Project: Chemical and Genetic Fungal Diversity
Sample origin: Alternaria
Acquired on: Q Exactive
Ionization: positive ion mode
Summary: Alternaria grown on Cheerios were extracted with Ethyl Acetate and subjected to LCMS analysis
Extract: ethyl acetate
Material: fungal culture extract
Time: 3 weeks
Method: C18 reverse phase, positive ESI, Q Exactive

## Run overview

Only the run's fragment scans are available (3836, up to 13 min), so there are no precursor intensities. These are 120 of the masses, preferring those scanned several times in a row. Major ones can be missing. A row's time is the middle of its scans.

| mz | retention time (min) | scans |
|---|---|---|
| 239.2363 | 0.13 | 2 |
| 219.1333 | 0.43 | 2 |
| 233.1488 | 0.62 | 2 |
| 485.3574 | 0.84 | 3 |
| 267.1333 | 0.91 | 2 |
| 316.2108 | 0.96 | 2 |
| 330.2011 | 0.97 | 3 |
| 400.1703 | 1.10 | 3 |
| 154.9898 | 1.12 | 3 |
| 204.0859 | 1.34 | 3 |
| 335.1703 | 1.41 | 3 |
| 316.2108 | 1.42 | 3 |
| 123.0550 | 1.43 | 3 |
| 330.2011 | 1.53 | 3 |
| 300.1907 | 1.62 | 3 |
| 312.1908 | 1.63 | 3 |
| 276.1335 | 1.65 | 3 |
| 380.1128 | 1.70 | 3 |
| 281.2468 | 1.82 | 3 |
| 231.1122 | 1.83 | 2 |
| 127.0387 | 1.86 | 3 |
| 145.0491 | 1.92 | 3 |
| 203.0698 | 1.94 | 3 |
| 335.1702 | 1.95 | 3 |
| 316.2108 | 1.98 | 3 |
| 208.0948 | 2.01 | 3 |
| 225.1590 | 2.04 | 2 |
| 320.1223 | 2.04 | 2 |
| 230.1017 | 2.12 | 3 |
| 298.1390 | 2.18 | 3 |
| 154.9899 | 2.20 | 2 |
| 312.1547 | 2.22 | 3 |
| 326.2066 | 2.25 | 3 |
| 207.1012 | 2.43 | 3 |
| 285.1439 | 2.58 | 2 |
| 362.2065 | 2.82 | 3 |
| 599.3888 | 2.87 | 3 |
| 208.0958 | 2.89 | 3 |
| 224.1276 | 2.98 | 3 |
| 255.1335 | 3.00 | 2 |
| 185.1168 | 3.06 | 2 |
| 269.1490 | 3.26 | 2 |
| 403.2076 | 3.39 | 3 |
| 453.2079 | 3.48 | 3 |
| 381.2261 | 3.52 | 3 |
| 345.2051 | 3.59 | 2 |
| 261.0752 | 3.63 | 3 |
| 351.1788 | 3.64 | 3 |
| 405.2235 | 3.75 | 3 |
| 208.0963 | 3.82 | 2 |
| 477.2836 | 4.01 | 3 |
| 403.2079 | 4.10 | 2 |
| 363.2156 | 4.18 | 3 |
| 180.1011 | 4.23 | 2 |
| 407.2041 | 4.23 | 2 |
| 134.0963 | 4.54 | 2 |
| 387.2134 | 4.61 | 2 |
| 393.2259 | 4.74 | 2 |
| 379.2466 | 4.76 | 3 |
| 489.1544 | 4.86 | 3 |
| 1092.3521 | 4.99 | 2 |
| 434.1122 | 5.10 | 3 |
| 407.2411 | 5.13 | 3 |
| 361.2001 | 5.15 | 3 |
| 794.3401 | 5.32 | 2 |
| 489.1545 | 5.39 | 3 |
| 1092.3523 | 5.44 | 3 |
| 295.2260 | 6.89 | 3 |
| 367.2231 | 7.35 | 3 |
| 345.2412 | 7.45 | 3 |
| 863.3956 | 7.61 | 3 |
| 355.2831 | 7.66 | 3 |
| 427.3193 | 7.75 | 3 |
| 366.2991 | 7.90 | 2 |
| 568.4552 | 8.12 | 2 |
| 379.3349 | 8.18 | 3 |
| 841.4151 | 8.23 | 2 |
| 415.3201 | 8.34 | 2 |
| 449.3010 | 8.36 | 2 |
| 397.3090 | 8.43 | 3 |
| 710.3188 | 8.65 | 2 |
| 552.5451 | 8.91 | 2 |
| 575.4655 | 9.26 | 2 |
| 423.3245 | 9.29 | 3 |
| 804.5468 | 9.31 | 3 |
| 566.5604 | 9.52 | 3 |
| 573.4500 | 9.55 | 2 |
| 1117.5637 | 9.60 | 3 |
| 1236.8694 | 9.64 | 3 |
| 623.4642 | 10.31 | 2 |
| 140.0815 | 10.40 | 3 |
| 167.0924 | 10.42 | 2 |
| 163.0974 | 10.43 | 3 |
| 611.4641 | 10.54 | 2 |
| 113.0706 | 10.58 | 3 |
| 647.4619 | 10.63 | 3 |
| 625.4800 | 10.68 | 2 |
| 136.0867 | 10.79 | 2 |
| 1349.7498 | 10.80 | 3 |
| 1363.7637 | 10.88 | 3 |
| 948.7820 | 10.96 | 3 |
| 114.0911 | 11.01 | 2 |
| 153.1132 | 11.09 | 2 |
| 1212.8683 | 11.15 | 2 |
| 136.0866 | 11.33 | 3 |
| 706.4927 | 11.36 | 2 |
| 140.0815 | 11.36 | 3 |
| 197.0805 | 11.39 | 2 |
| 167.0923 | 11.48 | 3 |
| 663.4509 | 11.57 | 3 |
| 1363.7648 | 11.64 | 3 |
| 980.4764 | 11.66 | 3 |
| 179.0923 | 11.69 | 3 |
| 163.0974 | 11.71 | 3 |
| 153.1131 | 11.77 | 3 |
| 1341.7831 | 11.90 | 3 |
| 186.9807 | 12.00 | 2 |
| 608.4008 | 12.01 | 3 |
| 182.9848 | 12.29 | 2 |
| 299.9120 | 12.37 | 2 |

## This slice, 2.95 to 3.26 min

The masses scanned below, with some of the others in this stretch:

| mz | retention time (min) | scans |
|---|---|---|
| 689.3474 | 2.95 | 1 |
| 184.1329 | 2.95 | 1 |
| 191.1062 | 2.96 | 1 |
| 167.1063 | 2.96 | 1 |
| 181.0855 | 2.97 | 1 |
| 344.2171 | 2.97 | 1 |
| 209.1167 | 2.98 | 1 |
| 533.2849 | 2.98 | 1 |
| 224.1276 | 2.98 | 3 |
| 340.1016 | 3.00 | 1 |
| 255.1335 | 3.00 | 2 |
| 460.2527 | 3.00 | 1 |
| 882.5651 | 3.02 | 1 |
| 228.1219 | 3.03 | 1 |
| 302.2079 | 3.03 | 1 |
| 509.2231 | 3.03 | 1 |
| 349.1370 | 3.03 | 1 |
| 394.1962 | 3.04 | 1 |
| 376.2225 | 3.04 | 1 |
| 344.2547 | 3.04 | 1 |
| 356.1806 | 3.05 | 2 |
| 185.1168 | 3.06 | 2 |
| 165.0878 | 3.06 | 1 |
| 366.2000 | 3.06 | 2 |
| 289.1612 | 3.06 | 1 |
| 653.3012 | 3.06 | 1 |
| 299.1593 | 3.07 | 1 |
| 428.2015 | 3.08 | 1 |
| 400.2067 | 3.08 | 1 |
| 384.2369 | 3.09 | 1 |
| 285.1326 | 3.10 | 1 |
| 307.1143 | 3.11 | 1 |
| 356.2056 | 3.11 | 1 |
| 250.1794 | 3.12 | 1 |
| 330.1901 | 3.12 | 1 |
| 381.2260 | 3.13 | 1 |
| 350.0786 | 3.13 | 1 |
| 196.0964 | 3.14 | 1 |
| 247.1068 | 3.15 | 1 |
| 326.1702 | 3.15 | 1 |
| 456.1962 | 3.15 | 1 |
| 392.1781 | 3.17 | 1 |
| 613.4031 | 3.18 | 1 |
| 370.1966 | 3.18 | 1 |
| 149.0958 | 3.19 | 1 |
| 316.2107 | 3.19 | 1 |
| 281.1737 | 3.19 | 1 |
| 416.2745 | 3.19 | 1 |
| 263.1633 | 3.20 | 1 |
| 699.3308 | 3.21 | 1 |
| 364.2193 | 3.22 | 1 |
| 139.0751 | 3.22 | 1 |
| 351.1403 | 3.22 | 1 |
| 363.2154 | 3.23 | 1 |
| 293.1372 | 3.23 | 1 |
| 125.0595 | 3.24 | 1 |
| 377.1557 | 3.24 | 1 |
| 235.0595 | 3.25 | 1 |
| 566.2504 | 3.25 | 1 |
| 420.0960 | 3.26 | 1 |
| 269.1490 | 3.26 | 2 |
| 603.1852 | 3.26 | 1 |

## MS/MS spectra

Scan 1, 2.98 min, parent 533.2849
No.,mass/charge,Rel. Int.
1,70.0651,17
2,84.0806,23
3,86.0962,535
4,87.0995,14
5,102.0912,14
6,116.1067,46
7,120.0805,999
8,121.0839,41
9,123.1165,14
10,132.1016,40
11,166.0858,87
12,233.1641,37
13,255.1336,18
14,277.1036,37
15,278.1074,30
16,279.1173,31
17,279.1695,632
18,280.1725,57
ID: Fragments with one fitting formula: 120.0805 C8H10N+, 86.0962 C5H12N+. Commonly read as 120.0805 (phenylalanine immonium), 86.0962 (leucine or isoleucine immonium), though other structures fit. No confident formula. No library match.

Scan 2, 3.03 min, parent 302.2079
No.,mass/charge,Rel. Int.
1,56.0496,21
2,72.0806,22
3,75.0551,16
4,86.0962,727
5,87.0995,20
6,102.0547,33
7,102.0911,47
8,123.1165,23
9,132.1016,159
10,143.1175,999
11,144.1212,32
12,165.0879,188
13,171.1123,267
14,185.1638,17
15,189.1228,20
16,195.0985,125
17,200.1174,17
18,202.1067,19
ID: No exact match. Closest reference: ValylIsoleucine, CCC(C)C(NC(=O)C(N)C(C)C)C(=O)O ([M+H]+ 231.1703), shifted by +71.0371 (+C3H5NO). Likely C14H27N3O4, observed as [M+H]+. The formula is firmer than the structure.
Annotated peaks:
- m/z 72.0806 C4H10N+
- m/z 86.0962 C5H12N+
- m/z 132.1016 C6H14NO2+ (C8H14N2O2 lost)
- m/z 143.1175 C7H15N2O+ (C7H13NO3 lost)
- m/z 185.1638 C10H21N2O+ (C4H7NO3 lost)

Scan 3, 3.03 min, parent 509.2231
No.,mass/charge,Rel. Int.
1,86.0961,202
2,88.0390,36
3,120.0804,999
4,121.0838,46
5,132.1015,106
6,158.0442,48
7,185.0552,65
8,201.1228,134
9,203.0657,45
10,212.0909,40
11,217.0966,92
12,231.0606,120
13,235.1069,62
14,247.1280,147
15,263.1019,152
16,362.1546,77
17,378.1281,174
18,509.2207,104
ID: C23H33N4O9+; most likely C23H32N4O9 as [M+H]+. No structure assigned. Confidence 1.00. Class: Polypeptides.
Annotated peaks:
- m/z 86.0961 C5H12N+
- m/z 120.0804 C8H10N+
- m/z 132.1015 C6H14NO2+
- m/z 158.0442 C6H8NO4+
- m/z 185.0552 C7H9N2O4+
- m/z 201.1228 C9H17N2O3+
- m/z 203.0657 C7H11N2O5+
- m/z 212.0909 C10H14NO4+
- m/z 217.0966 C12H13N2O2+
- m/z 231.0606 C8H11N2O6+
- m/z 235.1069 C12H15N2O3+
- m/z 247.1280 C10H19N2O5+
- m/z 263.1019 C13H15N2O4+
- m/z 362.1546 C14H24N3O8+ (C9H9NO lost)
- m/z 378.1281 C17H20N3O7+ (C6H13NO2 lost)
- m/z 509.2207 precursor

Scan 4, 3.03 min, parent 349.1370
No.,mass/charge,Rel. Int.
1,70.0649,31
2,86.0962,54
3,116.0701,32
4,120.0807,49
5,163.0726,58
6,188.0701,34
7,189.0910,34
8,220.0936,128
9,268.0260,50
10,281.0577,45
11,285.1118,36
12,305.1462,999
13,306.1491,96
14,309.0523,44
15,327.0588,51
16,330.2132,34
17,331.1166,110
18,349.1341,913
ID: Composition C15H22N2NaO6+; not identified further. Another ion of the same compound would help confirm this. Confidence 0.94.
Annotated peaks:
- m/z 86.0962 C5H12N+
- m/z 120.0807 C8H10N+
- m/z 163.0726 C8H12NaO2+ (C7H10N2O4 lost)
- m/z 220.0936 C10H15NNaO3+ (C5H7NO3 lost)
- m/z 305.1462 C14H22N2NaO4+ (CO2 lost)
- m/z 349.1341 precursor

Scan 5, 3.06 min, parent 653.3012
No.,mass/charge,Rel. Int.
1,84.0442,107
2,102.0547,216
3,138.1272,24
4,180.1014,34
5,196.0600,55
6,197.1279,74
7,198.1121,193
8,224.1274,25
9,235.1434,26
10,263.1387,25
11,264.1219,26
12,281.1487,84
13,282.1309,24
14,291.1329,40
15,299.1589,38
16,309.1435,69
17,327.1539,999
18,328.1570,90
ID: Best ion formula, uncertain: C30H45N4O12+. Confidence 0.81.
Annotated peaks:
- m/z 84.0442 C4H6NO+
- m/z 102.0547 C4H8NO2+
- m/z 196.0600 C9H10NO4+
- m/z 197.1279 C10H17N2O2+
- m/z 198.1121 C10H16NO3+
- m/z 281.1487 C14H21N2O4+
- m/z 291.1329 C15H19N2O4+
- m/z 309.1435 C15H21N2O5+
- m/z 327.1539 C15H23N2O6+

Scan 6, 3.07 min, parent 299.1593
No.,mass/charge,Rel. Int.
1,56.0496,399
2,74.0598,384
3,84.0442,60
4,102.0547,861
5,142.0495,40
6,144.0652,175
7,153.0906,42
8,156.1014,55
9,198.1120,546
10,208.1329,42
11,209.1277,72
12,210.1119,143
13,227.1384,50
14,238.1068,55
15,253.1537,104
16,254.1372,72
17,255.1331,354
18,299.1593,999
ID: Composition C14H23N2O5+; not identified further. Confidence 0.95.
Annotated peaks:
- m/z 56.0496 C3H6N+
- m/z 74.0598 C3H8NO+
- m/z 84.0442 C4H6NO+
- m/z 102.0547 C4H8NO2+ (C10H15NO3 lost)
- m/z 142.0495 C6H8NO3+ (C8H15NO2 lost)
- m/z 144.0652 C6H10NO3+ (C8H13NO2 lost)
- m/z 153.0906 C9H13O2+ (C5H10N2O3 lost)
- m/z 156.1014 C8H14NO2+ (C6H9NO3 lost)
- m/z 198.1120 C10H16NO3+ (C4H7NO2 lost)
- m/z 208.1329 C12H18NO2+ (C2H5NO3 lost)
- m/z 209.1277 C11H17N2O2+ (C3H6O3 lost)
- m/z 210.1119 C11H16NO3+ (C3H7NO2 lost)
- m/z 227.1384 C11H19N2O3+ (C3H4O2 lost)
- m/z 238.1068 C12H16NO4+ (C2H7NO lost)
- m/z 253.1537 C13H21N2O3+ (CH2O2 lost)
- m/z 254.1372 C13H20NO4+ (CH3NO lost)
- m/z 255.1331 C12H19N2O4+ (C2H4O lost)
- m/z 299.1593 precursor

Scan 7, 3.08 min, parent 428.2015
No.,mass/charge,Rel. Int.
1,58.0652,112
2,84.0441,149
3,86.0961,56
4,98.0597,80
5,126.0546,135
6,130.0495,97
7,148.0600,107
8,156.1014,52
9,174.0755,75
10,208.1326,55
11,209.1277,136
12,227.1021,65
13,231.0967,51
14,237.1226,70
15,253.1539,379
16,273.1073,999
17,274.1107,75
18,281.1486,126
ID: Best ion formula, uncertain: C19H30N3O8+. Confidence 0.51.
Annotated peaks:
- m/z 58.0652 C3H8N+
- m/z 84.0441 C4H6NO+
- m/z 86.0961 C5H12N+
- m/z 98.0597 C5H8NO+
- m/z 126.0546 C6H8NO2+
- m/z 130.0495 C5H8NO3+
- m/z 148.0600 C5H10NO4+
- m/z 156.1014 C8H14NO2+
- m/z 174.0755 C7H12NO4+
- m/z 208.1326 C12H18NO2+
- m/z 209.1277 C11H17N2O2+
- m/z 227.1021 C10H15N2O4+
- m/z 231.0967 C9H15N2O5+ (C10H15NO3 lost)
- m/z 237.1226 C12H17N2O3+ (C7H13NO5 lost)
- m/z 253.1539 C13H21N2O3+ (C6H9NO5 lost)
- m/z 273.1073 C11H17N2O6+ (C8H13NO2 lost)
- m/z 281.1486 C14H21N2O4+ (C5H9NO4 lost)

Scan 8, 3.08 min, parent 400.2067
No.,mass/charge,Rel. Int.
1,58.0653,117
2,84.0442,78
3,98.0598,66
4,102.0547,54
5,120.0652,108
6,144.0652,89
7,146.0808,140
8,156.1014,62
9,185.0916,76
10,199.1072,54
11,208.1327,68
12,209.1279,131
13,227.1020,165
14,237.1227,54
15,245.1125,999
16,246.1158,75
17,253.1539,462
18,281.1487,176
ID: C18H30N3O7+; most likely C18H29N3O7 as [M+H]+. No structure assigned. Confidence 0.77.
Annotated peaks:
- m/z 58.0653 C3H8N+
- m/z 84.0442 C4H6NO+
- m/z 98.0598 C5H8NO+
- m/z 102.0547 C4H8NO2+
- m/z 120.0652 C4H10NO3+
- m/z 144.0652 C6H10NO3+
- m/z 146.0808 C6H12NO3+
- m/z 156.1014 C8H14NO2+
- m/z 185.0916 C8H13N2O3+
- m/z 199.1072 C9H15N2O3+
- m/z 208.1327 C12H18NO2+ (C6H12N2O5 lost)
- m/z 209.1279 C11H17N2O2+ (C7H13NO5 lost)
- m/z 227.1020 C10H15N2O4+ (C8H15NO3 lost)
- m/z 237.1227 C12H17N2O3+ (C6H13NO4 lost)
- m/z 245.1125 C10H17N2O5+ (C8H13NO2 lost)
- m/z 253.1539 C13H21N2O3+ (C5H9NO4 lost)
- m/z 281.1487 C14H21N2O4+ (C4H9NO3 lost)
Ranked candidates for C18H29N3O7 [M+H]+:
- CC(=O)NC(CC(C)C)C(=O)N1CCCC1C(=O)NC(CCC(=O)O)C(=O)O (in silico) (0.05)
- CCC(C)C(NC(C)=O)C(=O)N1CCCC1C(=O)NC(CCC(=O)O)C(=O)O (in silico) (0.05)
- CC(CO)C(=O)N1CCCC1C(=O)N1CCCC1C(=O)NC(CO)C(=O)CO (0.04)
- not listed (0.86)

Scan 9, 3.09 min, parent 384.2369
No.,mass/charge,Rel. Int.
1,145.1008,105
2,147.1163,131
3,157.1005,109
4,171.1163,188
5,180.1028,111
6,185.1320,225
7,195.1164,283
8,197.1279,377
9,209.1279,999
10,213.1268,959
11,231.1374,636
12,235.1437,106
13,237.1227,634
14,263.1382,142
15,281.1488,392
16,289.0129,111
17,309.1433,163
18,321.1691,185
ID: Best ion formula, uncertain: C20H34NO6+. Much of the strong signal is not assigned to this ion.

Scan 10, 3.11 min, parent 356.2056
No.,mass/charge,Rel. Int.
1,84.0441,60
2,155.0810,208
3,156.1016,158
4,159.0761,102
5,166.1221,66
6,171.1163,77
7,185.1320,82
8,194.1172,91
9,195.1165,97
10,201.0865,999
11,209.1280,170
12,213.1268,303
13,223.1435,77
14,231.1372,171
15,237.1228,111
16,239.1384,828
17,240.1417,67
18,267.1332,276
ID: Composition C18H30NO6+; not identified further. A better scan would help confirm this. Much of the strong signal is not assigned to this ion.

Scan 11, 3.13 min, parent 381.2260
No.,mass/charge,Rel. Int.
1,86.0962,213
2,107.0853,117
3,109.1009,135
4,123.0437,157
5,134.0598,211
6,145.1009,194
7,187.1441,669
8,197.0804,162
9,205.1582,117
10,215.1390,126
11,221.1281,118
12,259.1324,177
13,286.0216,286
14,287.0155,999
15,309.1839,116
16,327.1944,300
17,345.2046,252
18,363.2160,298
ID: Neutral losses: H2O to 363.2160, 2 H2O to 345.2046, 3 H2O to 327.1944. Fragments with one fitting formula: 145.1009 C11H13+, 123.0437 C7H7O2+, 109.1009 C8H13+, 107.0853 C8H11+, 86.0962 C5H12N+. Commonly read as 86.0962 (leucine or isoleucine immonium), though other structures fit. No confident formula. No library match.

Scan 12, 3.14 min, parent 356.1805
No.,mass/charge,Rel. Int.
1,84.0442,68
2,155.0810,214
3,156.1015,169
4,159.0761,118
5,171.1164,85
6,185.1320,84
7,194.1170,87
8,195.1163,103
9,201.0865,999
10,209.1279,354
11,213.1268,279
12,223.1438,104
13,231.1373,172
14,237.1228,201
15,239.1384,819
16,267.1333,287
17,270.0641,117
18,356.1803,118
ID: C16H26N3O6+; most likely C16H25N3O6 as [M+H]+. No structure assigned. A better scan would help confirm this. Confidence 0.71.
Annotated peaks:
- m/z 84.0442 C4H6NO+
- m/z 155.0810 C7H11N2O2+
- m/z 156.1015 C8H14NO2+
- m/z 159.0761 C6H11N2O3+ (C10H15NO3 lost)
- m/z 171.1164 C13H15+ (C3H11N3O6 lost)
- m/z 185.1320 C14H17+ (C2H9N3O6 lost)
- m/z 194.1170 C11H16NO2+ (C5H10N2O4 lost)
- m/z 195.1163 C15H15+
- m/z 201.0865 C8H13N2O4+ (C8H13NO2 lost)
- m/z 209.1279 C11H17N2O2+ (C5H9NO4 lost)
- m/z 213.1268 C15H17O+
- m/z 223.1438 C12H19N2O2+ (C4H7NO4 lost)
- m/z 231.1373 C15H19O2+ (CH7N3O4 lost)
- m/z 237.1228 C12H17N2O3+ (C4H9NO3 lost)
- m/z 239.1384 C12H19N2O3+ (C4H7NO3 lost)
- m/z 267.1333 C13H19N2O4+ (C3H7NO2 lost)
- m/z 356.1803 precursor

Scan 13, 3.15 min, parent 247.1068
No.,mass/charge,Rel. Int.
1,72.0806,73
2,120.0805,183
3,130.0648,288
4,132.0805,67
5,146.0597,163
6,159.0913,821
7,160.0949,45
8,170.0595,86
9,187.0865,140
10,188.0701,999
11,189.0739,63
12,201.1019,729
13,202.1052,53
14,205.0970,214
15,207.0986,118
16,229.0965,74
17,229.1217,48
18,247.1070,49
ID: C13H14N2O3, seen as [M+H]+. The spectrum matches N-Acetyltryptophan, c1ccc2[nH]cc(CC(NC(C)=O)C(=O)O)c2c1 (MSI level 2).
Annotated peaks:
- m/z 130.0648 C9H8N+ indolylmethyl (quinolinium)
- m/z 132.0805 C9H10N+ (piece *Cc1c[nH]c2ccccc12)
- m/z 146.0597 C9H8NO+ (C4H7NO2 lost)
- m/z 159.0913 C10H11N2+ tryptophan immonium
- m/z 170.0595 C11H8NO+ (C2H7NO2 lost)
- m/z 187.0865 C11H11N2O+ (C2H4O2 lost)
- m/z 188.0701 C11H10NO2+ (piece *C(Cc1c[nH]c2ccccc12)C(=O)O)
- m/z 201.1019 C12H13N2O+ (CH2O2 lost)
- m/z 205.0970 C11H13N2O2+ (C2H2O lost)
- m/z 229.0965 C13H13N2O2+ (H2O lost)
- m/z 247.1070 precursor

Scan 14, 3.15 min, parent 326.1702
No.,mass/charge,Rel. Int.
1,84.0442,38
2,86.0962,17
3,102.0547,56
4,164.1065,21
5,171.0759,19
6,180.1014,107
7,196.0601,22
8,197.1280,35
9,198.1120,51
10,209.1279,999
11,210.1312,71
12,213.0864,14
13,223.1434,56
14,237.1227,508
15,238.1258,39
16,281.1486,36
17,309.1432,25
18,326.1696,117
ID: C15H24N3O5+ fits the precursor's mass; [M+H]+ of C15H23N3O5. Structure not assigned.
Annotated peaks:
- m/z 102.0547 C4H8NO2+
- m/z 180.1014 C10H14NO2+ (C5H10N2O3 lost)
- m/z 198.1120 C10H16NO3+ (C5H8N2O2 lost)
- m/z 209.1279 C11H17N2O2+ (C4H7NO3 lost)
- m/z 223.1434 C12H19N2O2+ (C3H5NO3 lost)
- m/z 237.1227 C12H17N2O3+ (C3H7NO2 lost)
- m/z 326.1696 precursor

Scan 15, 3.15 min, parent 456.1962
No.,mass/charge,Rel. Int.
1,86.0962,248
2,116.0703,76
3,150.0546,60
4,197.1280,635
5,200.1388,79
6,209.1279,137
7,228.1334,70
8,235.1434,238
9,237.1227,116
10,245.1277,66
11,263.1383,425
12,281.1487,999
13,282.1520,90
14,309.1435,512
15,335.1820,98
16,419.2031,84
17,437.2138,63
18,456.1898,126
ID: Best ion formula, uncertain: C20H30N3O9+. This spectrum alone may not be enough to confirm it. Confidence 0.57.
Annotated peaks:
- m/z 86.0962 C5H12N+
- m/z 116.0703 C5H10NO2+
- m/z 150.0546 C8H8NO2+
- m/z 197.1280 C10H17N2O2+
- m/z 200.1388 C9H18N3O2+
- m/z 209.1279 C11H17N2O2+
- m/z 228.1334 C10H18N3O3+
- m/z 235.1434 C13H19N2O2+
- m/z 237.1227 C12H17N2O3+
- m/z 245.1277 C14H17N2O2+
- m/z 263.1383 C14H19N2O3+ (C6H11NO6 lost)
- m/z 281.1487 C14H21N2O4+ (C6H9NO5 lost)
- m/z 309.1435 C15H21N2O5+ (C5H9NO4 lost)

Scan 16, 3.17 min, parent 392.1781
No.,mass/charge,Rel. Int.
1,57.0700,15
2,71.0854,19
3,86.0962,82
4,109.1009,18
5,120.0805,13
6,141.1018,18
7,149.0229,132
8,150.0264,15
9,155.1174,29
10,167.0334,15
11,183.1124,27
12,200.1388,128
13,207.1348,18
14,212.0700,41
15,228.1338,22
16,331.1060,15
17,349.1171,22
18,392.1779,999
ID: C17H27N3NaO6+; most likely C17H27N3O6 as [M+Na]+. No structure assigned. Confidence 0.80. Class: Carboxylic acids and derivatives. Another ion of the same compound would help confirm this.
Annotated peaks:
- m/z 57.0700 C4H9+
- m/z 71.0854 C5H11+
- m/z 86.0962 C5H12N+
- m/z 109.1009 C8H13+
- m/z 120.0805 C8H10N+
- m/z 141.1018 C7H13N2O+
- m/z 149.0229 C8H5O3+
- m/z 155.1174 C8H15N2O+
- m/z 167.0334 C8H7O4+
- m/z 183.1124 C9H15N2O2+
- m/z 200.1388 C9H18N3O2+ (C8H9NaO4 lost)
- m/z 207.1348 C11H20NaO2+ (C6H7N3O4 lost)
- m/z 212.0700 C13H10NO2+
- m/z 228.1338 C10H18N3O3+ (C7H9NaO3 lost)
- m/z 392.1779 precursor

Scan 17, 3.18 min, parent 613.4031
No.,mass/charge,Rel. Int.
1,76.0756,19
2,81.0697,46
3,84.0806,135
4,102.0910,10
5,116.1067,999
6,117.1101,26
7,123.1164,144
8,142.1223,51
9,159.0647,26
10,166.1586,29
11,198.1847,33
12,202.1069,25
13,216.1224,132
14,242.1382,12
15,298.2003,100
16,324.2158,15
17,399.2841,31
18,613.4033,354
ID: C32H57N2O9+; most likely C32H56N2O9 as [M+H]+. No structure assigned. Confidence 0.78.
Annotated peaks:
- m/z 81.0697 C6H9+
- m/z 84.0806 C5H10N+
- m/z 116.1067 C6H14NO+
- m/z 123.1164 C9H15+
- m/z 142.1223 C8H16NO+
- m/z 216.1224 C10H18NO4+
- m/z 298.2003 C16H28NO4+
- m/z 613.4033 precursor

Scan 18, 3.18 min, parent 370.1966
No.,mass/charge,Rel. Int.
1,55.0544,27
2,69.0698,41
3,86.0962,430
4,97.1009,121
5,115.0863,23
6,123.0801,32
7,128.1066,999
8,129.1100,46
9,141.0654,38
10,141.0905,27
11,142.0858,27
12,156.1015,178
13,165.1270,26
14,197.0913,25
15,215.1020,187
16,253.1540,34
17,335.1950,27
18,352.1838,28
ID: Appears at about the same time as scan 16, and together they fit one molecule, C17H27N3O6, as [M+Na]+ there and [M+H]+ here. That would make the ion C17H28N3O6+.
Annotated peaks:
- m/z 69.0698 C5H9+
- m/z 86.0962 C5H12N+
- m/z 97.1009 C7H13+
- m/z 128.1066 C7H14NO+
- m/z 156.1015 C8H14NO2+
- m/z 215.1020 C9H15N2O4+ (C8H13NO2 lost)

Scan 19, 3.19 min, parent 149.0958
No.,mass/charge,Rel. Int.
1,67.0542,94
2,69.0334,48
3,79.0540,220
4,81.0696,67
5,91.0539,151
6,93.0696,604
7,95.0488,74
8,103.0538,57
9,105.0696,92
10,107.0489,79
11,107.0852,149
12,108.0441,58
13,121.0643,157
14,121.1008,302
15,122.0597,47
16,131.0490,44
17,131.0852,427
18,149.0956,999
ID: Composition C10H13O+; not identified further. Confidence 1.00.
Annotated peaks:
- m/z 67.0542 C5H7+ (C5H6O lost)
- m/z 69.0334 C4H5O+ (C6H8 lost)
- m/z 79.0540 C6H7+ (C4H6O lost)
- m/z 81.0696 C6H9+ (C4H4O lost)
- m/z 91.0539 C7H7+ (C3H6O lost)
- m/z 93.0696 C7H9+ (C3H4O lost)
- m/z 95.0488 C6H7O+ (C4H6 lost)
- m/z 103.0538 C8H7+ (C2H6O lost)
- m/z 105.0696 C8H9+ (C2H4O lost)
- m/z 107.0489 C7H7O+ (C3H6 lost)
- m/z 107.0852 C8H11+ (C2H2O lost)
- m/z 121.0643 C8H9O+ (C2H4 lost)
- m/z 121.1008 C9H13+ (CO lost)
- m/z 131.0852 C10H11+ (H2O lost)
- m/z 149.0956 precursor

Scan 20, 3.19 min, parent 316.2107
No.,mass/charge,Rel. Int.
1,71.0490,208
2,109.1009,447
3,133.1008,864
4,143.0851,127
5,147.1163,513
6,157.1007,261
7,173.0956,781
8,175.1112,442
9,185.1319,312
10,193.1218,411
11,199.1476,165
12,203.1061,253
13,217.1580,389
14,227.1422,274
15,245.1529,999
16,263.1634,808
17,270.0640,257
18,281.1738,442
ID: C16H30NO5+; most likely C16H26O5 as [M+NH4]+. No structure assigned. Confidence 0.98.
Annotated peaks:
- m/z 71.0490 C4H7O+
- m/z 109.1009 C8H13+
- m/z 133.1008 C10H13+
- m/z 143.0851 C11H11+
- m/z 147.1163 C11H15+
- m/z 157.1007 C12H13+
- m/z 173.0956 C12H13O+
- m/z 185.1319 C14H17+
- m/z 199.1476 C15H19+
- m/z 203.1061 C13H15O2+
- m/z 217.1580 C15H21O+
- m/z 227.1422 C16H19O+
- m/z 245.1529 C16H21O2+
- m/z 263.1634 C16H23O3+ (2 H2O + NH3 lost)
- m/z 281.1738 C16H25O4+ (H2O + NH3 lost)

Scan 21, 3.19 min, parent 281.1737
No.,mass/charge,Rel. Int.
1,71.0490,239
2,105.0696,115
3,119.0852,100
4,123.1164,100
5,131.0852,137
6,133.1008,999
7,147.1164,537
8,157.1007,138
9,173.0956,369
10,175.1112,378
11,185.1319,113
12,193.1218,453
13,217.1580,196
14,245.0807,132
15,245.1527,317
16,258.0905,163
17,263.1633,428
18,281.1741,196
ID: Comes out with scan 20, and together they fit one molecule, C16H26O5, as [M+NH4]+ there and [M+H-H2O]+ here. That would make the ion C16H25O4+.
Annotated peaks:
- m/z 71.0490 C4H7O+
- m/z 105.0696 C8H9+ (C8H16O4 lost)
- m/z 119.0852 C9H11+ (C7H14O4 lost)
- m/z 123.1164 C9H15+ (C7H10O4 lost)
- m/z 131.0852 C10H11+ (C6H14O4 lost)
- m/z 133.1008 C10H13+ (C6H12O4 lost)
- m/z 147.1164 C11H15+ (C5H10O4 lost)
- m/z 175.1112 C12H15O+ (C4H10O3 lost)
- m/z 185.1319 C14H17+
- m/z 193.1218 C12H17O2+ (C4H8O2 lost)
- m/z 217.1580 C15H21O+ (CH2O2 + H2O lost)
- m/z 245.1527 C16H21O2+ (2 H2O lost)
- m/z 263.1633 C16H23O3+ (H2O lost)
- m/z 281.1741 precursor

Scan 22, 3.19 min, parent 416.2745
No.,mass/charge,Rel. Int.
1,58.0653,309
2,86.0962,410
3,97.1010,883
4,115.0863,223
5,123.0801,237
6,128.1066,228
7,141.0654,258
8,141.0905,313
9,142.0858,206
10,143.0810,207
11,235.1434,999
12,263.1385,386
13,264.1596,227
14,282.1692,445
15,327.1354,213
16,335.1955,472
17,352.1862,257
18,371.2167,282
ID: Neutral losses: C2H7N to 371.2167. Fragments with one fitting formula: 143.0810 C6H11N2O2+, 142.0858 C7H12NO2+, 141.0905 C8H13O2+, 141.0654 C6H9N2O2+, 128.1066 C7H14NO+, 123.0801 C8H11O+, 115.0863 C5H11N2O+, 97.1010 C7H13+, 86.0962 C5H12N+, 58.0653 C3H8N+. Commonly read as 86.0962 (leucine or isoleucine immonium), though other structures fit. Tentative formulas, best first: C20H38N3O6+ 0.09. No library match.

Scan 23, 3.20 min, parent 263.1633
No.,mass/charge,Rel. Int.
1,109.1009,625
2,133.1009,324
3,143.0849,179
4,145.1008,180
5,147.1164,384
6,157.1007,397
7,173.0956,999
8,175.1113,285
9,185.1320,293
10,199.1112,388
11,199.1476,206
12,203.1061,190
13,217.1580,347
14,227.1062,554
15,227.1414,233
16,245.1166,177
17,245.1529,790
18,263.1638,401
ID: Elutes with scan 20, and the two masses fit one molecule, C16H26O5, as [M+NH4]+ there and [M+H-2H2O]+ here. The ion is then C16H23O3+.
Annotated peaks:
- m/z 109.1009 C8H13+ (C8H10O3 lost)
- m/z 133.1009 C10H13+ (C6H10O3 lost)
- m/z 143.0849 C11H11+ (C5H12O3 lost)
- m/z 145.1008 C11H13+ (C5H10O3 lost)
- m/z 147.1164 C11H15+ (C5H8O3 lost)
- m/z 157.1007 C12H13+ (C4H10O3 lost)
- m/z 173.0956 C12H13O+ (C4H10O2 lost)
- m/z 175.1113 C12H15O+ (C4H8O2 lost)
- m/z 185.1320 C14H17+ (C2H6O3 lost)
- m/z 199.1112 C14H15O+
- m/z 199.1476 C15H19+ (CH2O2 + H2O lost)
- m/z 203.1061 C13H15O2+ (C3H8O lost)
- m/z 217.1580 C15H21O+ (CH2O2 lost)
- m/z 245.1529 C16H21O2+ (H2O lost)
- m/z 263.1638 precursor

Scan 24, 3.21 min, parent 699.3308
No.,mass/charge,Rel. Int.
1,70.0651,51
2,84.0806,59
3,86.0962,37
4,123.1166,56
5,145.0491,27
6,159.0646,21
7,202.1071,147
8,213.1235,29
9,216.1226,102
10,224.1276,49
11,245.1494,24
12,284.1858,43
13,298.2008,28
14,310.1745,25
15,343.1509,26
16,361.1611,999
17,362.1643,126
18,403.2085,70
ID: Fragments with one fitting formula: 123.1166 C9H15+, 84.0806 C5H10N+, 70.0651 C4H8N+. No confident formula. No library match.

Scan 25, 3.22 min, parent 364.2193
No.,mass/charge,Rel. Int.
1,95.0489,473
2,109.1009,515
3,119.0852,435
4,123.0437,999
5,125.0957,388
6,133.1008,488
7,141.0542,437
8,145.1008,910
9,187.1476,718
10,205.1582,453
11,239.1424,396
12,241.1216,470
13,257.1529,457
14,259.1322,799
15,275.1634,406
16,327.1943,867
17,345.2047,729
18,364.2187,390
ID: Fragments with one fitting formula: 145.1008 C11H13+, 141.0542 C7H9O3+, 133.1008 C10H13+, 125.0957 C8H13O+, 123.0437 C7H7O2+, 119.0852 C9H11+, 109.1009 C8H13+, 95.0489 C6H7O+. No confident formula. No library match.

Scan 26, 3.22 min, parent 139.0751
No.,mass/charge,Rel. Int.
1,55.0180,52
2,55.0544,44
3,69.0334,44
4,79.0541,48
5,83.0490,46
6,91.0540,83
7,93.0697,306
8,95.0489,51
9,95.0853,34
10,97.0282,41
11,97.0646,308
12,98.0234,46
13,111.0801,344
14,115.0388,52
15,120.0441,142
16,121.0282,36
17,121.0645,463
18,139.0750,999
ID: Composition C8H11O2+; not identified further. Confidence 1.00.
Annotated peaks:
- m/z 55.0180 C3H3O+ (C5H8O lost)
- m/z 55.0544 C4H7+ (C4H4O2 lost)
- m/z 69.0334 C4H5O+ (C4H6O lost)
- m/z 79.0541 C6H7+ (C2H4O2 lost)
- m/z 83.0490 C5H7O+ (C3H4O lost)
- m/z 91.0540 C7H7+ (CH4O2 lost)
- m/z 93.0697 C7H9+ (CH2O2 lost)
- m/z 95.0489 C6H7O+ (C2H4O lost)
- m/z 95.0853 C7H11+ (CO2 lost)
- m/z 97.0282 C5H5O2+ (C3H6 lost)
- m/z 97.0646 C6H9O+ (C2H2O lost)
- m/z 111.0801 C7H11O+ (CO lost)
- m/z 121.0645 C8H9O+ (H2O lost)
- m/z 139.0750 precursor

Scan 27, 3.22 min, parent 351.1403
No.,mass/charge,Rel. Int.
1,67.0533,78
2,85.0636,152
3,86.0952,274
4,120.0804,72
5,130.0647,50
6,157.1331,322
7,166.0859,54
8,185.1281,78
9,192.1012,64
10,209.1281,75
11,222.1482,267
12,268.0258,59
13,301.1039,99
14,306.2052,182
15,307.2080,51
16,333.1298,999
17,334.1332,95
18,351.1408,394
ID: Best ion formula, uncertain: C14H27N2O4S2+. This spectrum alone may not be enough to confirm it. Confidence 0.61.
Annotated peaks:
- m/z 67.0533 C5H7+
- m/z 120.0804 C8H10N+
- m/z 130.0647 C9H8N+
- m/z 157.1331 C8H17N2O+ (C6H10O3S2 lost)
- m/z 166.0859 C9H12NO2+
- m/z 185.1281 C9H17N2O2+ (C5H10O2S2 lost)
- m/z 192.1012 C11H14NO2+
- m/z 209.1281 C11H17N2O2+
- m/z 222.1482 C13H20NO2+
- m/z 301.1039 C13H21N2O2S2+
- m/z 333.1298 C14H25N2O3S2+ (H2O lost)
- m/z 351.1408 precursor

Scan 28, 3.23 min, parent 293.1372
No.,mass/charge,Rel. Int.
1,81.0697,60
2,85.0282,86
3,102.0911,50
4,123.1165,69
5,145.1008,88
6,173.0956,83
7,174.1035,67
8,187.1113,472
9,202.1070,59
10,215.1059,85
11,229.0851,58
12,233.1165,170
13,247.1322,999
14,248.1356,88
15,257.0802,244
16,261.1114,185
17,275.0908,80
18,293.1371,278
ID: Best ion formula, uncertain: C16H21O5+. Another ion of the same compound would help confirm this. Confidence 0.72.
Annotated peaks:
- m/z 81.0697 C6H9+
- m/z 85.0282 C4H5O2+
- m/z 123.1165 C9H15+ (C7H6O5 lost)
- m/z 145.1008 C11H13+ (C5H8O5 lost)
- m/z 173.0956 C12H13O+ (C4H8O4 lost)
- m/z 187.1113 C13H15O+ (C3H6O4 lost)
- m/z 215.1059 C14H15O2+ (C2H6O3 lost)
- m/z 229.0851 C14H13O3+
- m/z 233.1165 C14H17O3+ (C2H4O2 lost)
- m/z 247.1322 C15H19O3+ (CH2O2 lost)
- m/z 261.1114 C15H17O4+ (CH4O lost)
- m/z 293.1371 precursor

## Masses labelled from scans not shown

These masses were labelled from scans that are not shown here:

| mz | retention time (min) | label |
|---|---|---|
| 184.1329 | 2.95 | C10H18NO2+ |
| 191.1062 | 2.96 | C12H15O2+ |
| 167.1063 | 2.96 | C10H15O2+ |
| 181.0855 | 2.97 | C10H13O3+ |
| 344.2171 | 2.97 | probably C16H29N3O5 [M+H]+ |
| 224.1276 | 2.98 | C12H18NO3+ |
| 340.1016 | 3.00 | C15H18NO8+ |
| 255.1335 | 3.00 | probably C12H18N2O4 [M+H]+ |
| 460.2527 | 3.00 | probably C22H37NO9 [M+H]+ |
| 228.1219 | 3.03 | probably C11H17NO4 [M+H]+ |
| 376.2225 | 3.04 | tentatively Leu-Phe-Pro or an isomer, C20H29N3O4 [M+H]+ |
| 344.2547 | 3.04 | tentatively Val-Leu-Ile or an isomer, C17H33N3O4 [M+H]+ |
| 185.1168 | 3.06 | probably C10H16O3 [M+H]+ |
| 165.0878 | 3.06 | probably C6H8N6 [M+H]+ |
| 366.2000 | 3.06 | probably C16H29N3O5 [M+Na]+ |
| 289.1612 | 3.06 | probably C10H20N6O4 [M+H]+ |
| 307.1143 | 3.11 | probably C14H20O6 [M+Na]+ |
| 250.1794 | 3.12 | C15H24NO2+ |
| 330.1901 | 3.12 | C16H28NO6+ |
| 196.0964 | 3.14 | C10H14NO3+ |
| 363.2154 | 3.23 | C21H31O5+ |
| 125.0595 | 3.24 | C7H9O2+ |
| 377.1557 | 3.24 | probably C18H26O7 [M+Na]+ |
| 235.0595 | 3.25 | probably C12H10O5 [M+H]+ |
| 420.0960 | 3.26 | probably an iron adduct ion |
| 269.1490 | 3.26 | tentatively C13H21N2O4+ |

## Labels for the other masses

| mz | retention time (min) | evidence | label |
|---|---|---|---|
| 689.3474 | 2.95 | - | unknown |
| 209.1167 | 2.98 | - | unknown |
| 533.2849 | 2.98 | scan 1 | unknown |
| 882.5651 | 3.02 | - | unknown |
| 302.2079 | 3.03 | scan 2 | probably C14H27N3O4 [M+H]+ |
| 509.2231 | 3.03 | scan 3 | probably C23H32N4O9 [M+H]+ |
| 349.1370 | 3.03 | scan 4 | probably C15H22N2NaO6+ |
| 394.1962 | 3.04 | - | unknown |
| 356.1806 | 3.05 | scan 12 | probably C16H25N3O6 [M+H]+ |
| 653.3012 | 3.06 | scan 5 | tentatively C30H45N4O12+ |
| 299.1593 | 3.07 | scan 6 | C14H23N2O5+ |
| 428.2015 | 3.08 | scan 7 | tentatively C19H30N3O8+ |
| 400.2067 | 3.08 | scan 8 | probably C18H29N3O7 [M+H]+ |
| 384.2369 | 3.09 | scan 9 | tentatively C20H34NO6+ (the spectrum may be mixed) |
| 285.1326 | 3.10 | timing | probably [M+H]+ of the molecule that gives 307.1143 (C14H20O6) |
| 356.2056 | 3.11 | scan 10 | probably C18H30NO6+ (the spectrum may be mixed) |
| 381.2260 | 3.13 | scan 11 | unknown |
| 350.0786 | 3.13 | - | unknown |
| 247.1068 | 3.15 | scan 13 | putatively N-Acetyltryptophan, C13H14N2O3 [M+H]+ |
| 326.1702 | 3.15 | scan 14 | probably C15H23N3O5 [M+H]+ |
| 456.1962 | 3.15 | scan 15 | tentatively C20H30N3O9+ |
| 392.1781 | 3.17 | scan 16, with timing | probably [M+Na]+ of the molecule that gives 370.1966 (C17H27N3O6) |
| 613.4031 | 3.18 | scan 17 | probably C32H56N2O9 [M+H]+ |
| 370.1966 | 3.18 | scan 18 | probably C17H27N3O6 [M+H]+ |
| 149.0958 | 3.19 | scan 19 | C10H13O+ |
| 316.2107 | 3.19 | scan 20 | probably C16H26O5 [M+NH4]+ |
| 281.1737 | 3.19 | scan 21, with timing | probably [M+H-H2O]+ of the molecule that gives 316.2107 (C16H26O5) |
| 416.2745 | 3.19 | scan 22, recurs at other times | unknown (perhaps background, or a peak's tail) |
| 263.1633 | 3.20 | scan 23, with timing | probably [M+H-2H2O]+ of the molecule that gives 316.2107 (C16H26O5) |
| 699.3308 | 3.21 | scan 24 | unknown |
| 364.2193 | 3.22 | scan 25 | unknown |
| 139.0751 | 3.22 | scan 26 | C8H11O2+ |
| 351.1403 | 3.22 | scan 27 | tentatively C14H27N2O4S2+ |
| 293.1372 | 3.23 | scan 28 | tentatively C16H21O5+ |
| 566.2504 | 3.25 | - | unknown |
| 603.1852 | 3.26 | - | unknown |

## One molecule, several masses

- At 3.11 min, 2 masses probably come from one molecule, C14H20O6: 307.1143 [M+Na]+ and 285.1326 [M+H]+.
- At 3.18 min, 2 masses probably come from one molecule, C17H27N3O6: 370.1966 [M+H]+ and 392.1781 [M+Na]+.
- At 3.19 min, 3 masses probably come from one molecule, C16H26O5: 316.2107 [M+NH4]+, 281.1737 [M+H-H2O]+ and 263.1633 [M+H-2H2O]+.